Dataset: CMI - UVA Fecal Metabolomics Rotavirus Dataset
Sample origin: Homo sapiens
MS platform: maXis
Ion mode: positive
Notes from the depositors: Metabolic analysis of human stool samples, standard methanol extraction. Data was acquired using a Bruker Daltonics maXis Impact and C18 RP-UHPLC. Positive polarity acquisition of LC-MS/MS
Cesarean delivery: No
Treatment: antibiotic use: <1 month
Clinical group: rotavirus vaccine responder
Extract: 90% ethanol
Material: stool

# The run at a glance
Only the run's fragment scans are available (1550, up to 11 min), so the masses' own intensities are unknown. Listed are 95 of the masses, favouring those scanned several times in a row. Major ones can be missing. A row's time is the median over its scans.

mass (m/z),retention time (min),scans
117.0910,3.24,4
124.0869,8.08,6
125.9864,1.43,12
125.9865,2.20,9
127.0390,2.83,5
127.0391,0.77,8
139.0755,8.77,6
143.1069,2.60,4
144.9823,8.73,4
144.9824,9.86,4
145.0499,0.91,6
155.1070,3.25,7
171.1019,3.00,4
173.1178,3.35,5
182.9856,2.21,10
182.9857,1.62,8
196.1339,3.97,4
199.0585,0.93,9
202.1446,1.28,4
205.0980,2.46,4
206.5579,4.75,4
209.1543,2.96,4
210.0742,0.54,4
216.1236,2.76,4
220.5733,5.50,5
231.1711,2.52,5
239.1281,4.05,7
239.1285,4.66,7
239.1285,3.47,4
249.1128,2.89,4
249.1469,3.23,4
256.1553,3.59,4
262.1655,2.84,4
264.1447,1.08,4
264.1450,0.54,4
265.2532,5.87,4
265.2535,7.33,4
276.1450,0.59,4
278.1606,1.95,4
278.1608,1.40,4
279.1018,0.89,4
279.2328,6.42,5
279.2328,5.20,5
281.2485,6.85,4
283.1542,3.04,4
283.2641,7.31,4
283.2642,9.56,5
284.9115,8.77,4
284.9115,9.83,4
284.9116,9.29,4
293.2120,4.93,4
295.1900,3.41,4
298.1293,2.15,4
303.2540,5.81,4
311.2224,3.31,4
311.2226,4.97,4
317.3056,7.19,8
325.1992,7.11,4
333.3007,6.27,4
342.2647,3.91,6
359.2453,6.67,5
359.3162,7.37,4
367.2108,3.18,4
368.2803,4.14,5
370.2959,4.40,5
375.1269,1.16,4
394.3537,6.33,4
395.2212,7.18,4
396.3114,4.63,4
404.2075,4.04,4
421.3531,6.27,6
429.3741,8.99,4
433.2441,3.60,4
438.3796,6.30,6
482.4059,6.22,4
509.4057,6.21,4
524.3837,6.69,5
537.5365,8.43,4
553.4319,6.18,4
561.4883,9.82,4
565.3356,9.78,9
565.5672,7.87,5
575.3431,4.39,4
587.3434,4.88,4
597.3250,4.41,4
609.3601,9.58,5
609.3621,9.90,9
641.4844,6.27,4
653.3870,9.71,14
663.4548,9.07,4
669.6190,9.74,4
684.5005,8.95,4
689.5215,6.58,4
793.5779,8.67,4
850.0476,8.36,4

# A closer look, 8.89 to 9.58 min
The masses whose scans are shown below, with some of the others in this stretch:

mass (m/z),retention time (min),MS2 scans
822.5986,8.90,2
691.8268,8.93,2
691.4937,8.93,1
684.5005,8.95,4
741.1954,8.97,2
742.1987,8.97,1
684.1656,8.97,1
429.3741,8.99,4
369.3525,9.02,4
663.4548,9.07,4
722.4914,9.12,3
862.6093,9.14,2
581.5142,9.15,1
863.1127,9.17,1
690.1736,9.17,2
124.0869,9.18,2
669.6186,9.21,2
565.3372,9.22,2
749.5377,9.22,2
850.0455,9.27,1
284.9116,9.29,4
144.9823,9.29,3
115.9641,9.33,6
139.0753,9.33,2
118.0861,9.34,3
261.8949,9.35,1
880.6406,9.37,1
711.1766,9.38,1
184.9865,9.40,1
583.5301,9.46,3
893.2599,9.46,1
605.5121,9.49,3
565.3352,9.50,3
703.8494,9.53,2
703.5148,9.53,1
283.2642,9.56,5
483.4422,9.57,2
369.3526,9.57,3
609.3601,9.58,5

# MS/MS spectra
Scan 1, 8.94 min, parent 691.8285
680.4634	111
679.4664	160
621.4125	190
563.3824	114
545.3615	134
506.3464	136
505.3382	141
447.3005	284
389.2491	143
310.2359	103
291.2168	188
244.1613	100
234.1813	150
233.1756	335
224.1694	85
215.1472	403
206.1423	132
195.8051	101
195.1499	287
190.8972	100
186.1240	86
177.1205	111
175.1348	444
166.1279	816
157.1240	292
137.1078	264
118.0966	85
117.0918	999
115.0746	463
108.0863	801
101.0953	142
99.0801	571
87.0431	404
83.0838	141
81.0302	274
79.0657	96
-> By mass alone: 137.1078 C8H13N2+, 99.0801 C6H11O+.

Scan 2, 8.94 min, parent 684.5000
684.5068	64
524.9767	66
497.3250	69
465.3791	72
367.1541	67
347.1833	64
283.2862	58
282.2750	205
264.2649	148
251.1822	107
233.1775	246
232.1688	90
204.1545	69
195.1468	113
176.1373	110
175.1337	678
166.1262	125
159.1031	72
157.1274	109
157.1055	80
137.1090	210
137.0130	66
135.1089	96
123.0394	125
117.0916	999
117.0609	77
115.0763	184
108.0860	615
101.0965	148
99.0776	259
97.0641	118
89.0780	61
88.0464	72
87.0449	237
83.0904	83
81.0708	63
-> By mass alone: 117.0916 C6H13O2+, 101.0965 C6H13O+.

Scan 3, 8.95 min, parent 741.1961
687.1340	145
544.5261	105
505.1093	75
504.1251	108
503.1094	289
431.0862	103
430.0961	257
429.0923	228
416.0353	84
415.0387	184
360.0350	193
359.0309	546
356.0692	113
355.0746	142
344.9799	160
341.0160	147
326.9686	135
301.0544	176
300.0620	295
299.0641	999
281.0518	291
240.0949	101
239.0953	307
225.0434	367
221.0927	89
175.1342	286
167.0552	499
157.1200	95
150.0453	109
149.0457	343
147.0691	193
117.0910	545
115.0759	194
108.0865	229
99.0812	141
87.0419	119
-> By mass alone: 149.0457 C6H5N4O+, 117.0910 C6H13O2+, 115.0759 C6H11O2+.

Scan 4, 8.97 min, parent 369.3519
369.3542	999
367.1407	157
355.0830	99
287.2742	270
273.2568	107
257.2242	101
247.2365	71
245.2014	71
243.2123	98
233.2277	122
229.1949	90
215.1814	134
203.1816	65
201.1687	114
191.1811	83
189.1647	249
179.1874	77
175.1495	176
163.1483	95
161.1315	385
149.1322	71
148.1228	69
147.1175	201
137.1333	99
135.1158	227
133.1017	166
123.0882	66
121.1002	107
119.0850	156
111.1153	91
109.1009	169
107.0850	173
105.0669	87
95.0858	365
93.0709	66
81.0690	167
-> By mass alone: 163.1483 C12H19+, 149.1322 C11H17+, 147.1175 C11H15+, 133.1017 C10H13+, 109.1009 C8H13+, 107.0850 C8H11+, 95.0858 C7H11+.

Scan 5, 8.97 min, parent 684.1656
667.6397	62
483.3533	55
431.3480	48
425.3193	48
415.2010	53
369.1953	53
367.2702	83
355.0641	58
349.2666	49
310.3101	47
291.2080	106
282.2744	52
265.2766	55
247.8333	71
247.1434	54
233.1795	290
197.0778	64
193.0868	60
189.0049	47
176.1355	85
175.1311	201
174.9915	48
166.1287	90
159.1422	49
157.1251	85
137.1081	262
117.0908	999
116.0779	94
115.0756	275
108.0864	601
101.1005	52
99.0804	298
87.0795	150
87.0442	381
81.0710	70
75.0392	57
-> By mass alone: 117.0908 C6H13O2+, 115.0756 C6H11O2+, 99.0804 C6H11O+, 87.0442 C4H7O2+.

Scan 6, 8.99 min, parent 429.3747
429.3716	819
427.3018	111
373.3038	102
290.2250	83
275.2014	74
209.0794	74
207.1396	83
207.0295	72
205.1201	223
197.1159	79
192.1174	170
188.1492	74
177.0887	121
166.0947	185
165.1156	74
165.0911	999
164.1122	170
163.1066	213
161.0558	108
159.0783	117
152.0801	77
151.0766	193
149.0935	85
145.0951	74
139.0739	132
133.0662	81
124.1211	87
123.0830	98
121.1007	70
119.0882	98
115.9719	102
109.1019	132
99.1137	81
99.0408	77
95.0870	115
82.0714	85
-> Composition C29H49O2+; not identified further. This scan alone may not settle the call.

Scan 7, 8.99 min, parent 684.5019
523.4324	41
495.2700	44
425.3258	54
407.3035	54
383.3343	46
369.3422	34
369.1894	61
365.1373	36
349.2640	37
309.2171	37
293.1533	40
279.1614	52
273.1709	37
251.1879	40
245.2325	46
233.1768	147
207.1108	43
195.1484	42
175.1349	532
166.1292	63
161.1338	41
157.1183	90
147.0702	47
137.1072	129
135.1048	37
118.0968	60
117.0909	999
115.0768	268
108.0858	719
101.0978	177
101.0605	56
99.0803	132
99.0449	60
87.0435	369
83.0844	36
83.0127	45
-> By mass alone: 137.1072 C8H13N2+, 117.0909 C6H13O2+, 99.0803 C6H11O+, 87.0435 C4H7O2+.

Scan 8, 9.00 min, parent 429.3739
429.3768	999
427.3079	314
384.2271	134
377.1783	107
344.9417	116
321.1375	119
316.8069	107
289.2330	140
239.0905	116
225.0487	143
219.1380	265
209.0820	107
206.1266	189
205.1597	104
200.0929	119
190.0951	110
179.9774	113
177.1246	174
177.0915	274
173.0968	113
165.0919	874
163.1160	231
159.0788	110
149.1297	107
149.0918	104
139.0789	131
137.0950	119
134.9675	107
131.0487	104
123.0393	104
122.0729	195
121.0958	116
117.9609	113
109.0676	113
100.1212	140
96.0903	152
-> By mass alone: 149.0918 C5H13N2O3+.

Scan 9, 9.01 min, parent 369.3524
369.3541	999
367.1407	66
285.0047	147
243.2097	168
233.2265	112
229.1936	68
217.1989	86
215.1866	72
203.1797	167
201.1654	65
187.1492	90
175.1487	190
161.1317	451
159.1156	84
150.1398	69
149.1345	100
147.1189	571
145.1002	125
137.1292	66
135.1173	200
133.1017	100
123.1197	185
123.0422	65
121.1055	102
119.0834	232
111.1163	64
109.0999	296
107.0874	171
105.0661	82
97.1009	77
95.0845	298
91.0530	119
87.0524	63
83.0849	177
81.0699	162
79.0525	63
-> By mass alone: 135.1173 C10H15+, 133.1017 C10H13+, 111.1163 C8H15+, 105.0661 C3H9N2O2+, 97.1009 C7H13+, 81.0699 C6H9+.

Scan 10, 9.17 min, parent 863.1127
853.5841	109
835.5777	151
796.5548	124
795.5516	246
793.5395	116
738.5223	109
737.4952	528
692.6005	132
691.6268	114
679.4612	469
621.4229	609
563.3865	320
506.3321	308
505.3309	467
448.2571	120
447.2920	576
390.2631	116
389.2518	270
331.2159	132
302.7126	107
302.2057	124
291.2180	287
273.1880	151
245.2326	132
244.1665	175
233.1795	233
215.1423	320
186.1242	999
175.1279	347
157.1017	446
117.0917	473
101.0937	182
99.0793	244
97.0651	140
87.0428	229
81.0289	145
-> By mass alone: 157.1017 C12H13+, 97.0651 C6H9O+.

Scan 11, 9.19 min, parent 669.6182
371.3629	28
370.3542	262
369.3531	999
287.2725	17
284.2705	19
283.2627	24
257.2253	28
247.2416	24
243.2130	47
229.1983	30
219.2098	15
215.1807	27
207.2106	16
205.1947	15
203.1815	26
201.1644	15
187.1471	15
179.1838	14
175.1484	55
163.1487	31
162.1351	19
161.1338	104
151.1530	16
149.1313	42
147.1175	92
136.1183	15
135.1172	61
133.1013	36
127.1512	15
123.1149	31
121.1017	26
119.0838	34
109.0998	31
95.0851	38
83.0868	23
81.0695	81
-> [M+H]+ of C45H80O3; a weak lead is CCCCCCC(O)CCCCCCCCCCC(=O)OC1CCC2(C)C(=CCC3C2CCC2(C)C(C(C)CCCC(C)C)CCC32)C1 or something close to it. Class: Steroids and steroid derivatives.
Peak formulas, by exact mass:
  81.0695 C6H9+
  135.1172 C10H15+
  147.1175 C11H15+
  175.1484 C13H19+
  369.3531 C27H45+
Structure candidates for C45H80O3 [M+H]+, most likely first:
  CCCCCCC(O)CCCCCCCCCCC(=O)OC1CCC2(C)C(=CCC3C2CCC2(C)C(C(C)CCCC(C)C)CCC32)C1 5%
  CC(C)CCCC(C)C1CCC2C3CC=C4CC(OC(=O)CCCCCCCCCCCCCCCCCO)CCC4(C)C3CCC12C 5%
  not listed 90%

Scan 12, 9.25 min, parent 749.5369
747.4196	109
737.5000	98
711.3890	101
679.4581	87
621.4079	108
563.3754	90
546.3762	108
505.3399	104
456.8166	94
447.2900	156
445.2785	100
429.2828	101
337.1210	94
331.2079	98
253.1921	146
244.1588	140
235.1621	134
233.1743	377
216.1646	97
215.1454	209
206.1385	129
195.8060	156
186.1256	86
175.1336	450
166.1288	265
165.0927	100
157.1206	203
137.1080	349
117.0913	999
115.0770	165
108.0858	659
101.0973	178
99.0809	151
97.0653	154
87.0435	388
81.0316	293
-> By mass alone: 117.0913 C6H13O2+, 99.0809 C6H11O+, 97.0653 C6H9O+, 87.0435 C4H7O2+.

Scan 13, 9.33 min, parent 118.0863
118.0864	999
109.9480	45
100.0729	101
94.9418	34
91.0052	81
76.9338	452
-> Tentative composition C5H12NO2+.

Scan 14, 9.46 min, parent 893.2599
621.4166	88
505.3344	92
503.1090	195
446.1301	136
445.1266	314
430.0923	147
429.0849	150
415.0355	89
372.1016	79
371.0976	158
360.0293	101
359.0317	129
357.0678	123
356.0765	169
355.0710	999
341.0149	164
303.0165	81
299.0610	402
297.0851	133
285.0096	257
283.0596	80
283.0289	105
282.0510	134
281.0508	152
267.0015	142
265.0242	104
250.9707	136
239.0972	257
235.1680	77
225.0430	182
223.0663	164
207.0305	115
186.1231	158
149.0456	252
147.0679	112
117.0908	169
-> By mass alone: 149.0456 C6H5N4O+, 117.0908 C6H13O2+.

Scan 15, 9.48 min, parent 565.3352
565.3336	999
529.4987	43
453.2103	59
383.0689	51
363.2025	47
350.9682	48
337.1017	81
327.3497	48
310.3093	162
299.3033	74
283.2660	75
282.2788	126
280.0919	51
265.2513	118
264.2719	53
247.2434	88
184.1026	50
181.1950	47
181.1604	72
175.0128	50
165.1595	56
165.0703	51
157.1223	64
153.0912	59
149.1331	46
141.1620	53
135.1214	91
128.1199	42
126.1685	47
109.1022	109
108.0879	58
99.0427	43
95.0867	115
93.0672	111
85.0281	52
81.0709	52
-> By mass alone: 165.0703 C13H9+, 157.1223 C9H17O2+, 153.0912 C9H13O2+, 149.1331 C11H17+, 85.0281 C4H5O2+.

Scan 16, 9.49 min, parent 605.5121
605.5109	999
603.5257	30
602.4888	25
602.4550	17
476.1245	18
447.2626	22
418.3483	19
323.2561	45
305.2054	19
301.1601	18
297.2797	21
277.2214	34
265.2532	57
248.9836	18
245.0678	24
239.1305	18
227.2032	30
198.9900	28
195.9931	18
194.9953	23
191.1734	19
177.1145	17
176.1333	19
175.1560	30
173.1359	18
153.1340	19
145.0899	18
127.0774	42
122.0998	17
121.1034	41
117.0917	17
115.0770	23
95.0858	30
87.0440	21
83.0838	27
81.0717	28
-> Composition C36H70NaO5+; not identified further. This ion alone may not settle the call.

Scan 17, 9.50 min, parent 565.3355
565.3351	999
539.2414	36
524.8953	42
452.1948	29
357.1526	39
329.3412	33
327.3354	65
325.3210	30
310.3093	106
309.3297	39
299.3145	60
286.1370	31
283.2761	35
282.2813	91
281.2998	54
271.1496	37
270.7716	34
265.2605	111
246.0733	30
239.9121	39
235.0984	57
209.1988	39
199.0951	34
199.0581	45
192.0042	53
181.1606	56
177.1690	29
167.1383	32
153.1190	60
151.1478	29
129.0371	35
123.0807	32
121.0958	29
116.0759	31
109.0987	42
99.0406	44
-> By mass alone: 151.1478 C11H19+, 123.0807 C8H11O+.

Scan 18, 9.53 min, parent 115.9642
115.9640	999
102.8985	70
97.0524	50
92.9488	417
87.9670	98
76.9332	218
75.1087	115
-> Likely inorganic or metal-containing ion.

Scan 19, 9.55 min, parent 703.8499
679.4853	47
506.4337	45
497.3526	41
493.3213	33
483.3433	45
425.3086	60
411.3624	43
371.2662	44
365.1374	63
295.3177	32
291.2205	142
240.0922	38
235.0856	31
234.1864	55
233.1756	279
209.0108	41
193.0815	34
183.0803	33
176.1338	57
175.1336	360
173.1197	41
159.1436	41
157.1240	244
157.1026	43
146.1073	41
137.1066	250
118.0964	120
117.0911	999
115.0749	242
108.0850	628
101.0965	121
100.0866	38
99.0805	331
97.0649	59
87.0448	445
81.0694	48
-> By mass alone: 117.0911 C6H13O2+, 101.0965 C6H13O+, 99.0805 C6H11O+, 97.0649 C6H9O+.

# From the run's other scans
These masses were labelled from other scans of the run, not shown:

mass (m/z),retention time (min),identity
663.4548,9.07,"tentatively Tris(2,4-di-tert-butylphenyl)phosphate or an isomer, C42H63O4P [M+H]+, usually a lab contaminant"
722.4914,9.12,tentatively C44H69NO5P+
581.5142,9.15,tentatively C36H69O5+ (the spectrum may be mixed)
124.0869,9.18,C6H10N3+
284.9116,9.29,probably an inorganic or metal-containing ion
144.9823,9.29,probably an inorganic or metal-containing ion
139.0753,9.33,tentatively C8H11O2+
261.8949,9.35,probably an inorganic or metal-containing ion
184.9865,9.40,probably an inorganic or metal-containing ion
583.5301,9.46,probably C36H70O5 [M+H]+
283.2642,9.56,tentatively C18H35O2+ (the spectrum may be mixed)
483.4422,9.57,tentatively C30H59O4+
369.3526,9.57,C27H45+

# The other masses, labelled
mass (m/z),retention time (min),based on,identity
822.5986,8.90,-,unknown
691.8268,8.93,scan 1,unknown
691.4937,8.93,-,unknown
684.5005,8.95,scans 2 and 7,unknown
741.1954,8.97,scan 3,unknown
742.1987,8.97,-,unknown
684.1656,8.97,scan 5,unknown
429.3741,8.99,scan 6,probably C29H49O2+
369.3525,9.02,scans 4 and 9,unknown
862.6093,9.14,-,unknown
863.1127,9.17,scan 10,unknown
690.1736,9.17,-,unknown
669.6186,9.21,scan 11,"tentatively CCCCCCC(O)CCCCCCCCCCC(=O)OC1CCC2(C)C(=CCC3C2CCC2(C)C(C(C)CCCC(C)C)CCC32)C1 or an isomer, C45H80O3 [M+H]+"
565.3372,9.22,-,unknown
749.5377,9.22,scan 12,unknown
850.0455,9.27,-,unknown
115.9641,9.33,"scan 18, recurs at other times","probably an inorganic or metal-containing ion (perhaps background, or a peak's tail)"
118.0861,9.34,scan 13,tentatively C5H12NO2+
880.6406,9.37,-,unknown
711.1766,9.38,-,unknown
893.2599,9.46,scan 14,unknown
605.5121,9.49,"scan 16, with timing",probably [M+Na]+ of the molecule that gives 583.5301 (C36H70O5)
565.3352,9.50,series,"likely an ethoxylated polymer, one of a series 44.026 Da apart in neutral mass"
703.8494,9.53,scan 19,unknown
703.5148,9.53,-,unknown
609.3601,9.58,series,"likely an ethoxylated polymer, one of a series 44.026 Da apart in neutral mass"

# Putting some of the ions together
- At 9.46 min, 2 masses probably come from one molecule, C36H70O5: 583.5301 [M+H]+ and 605.5121 [M+Na]+.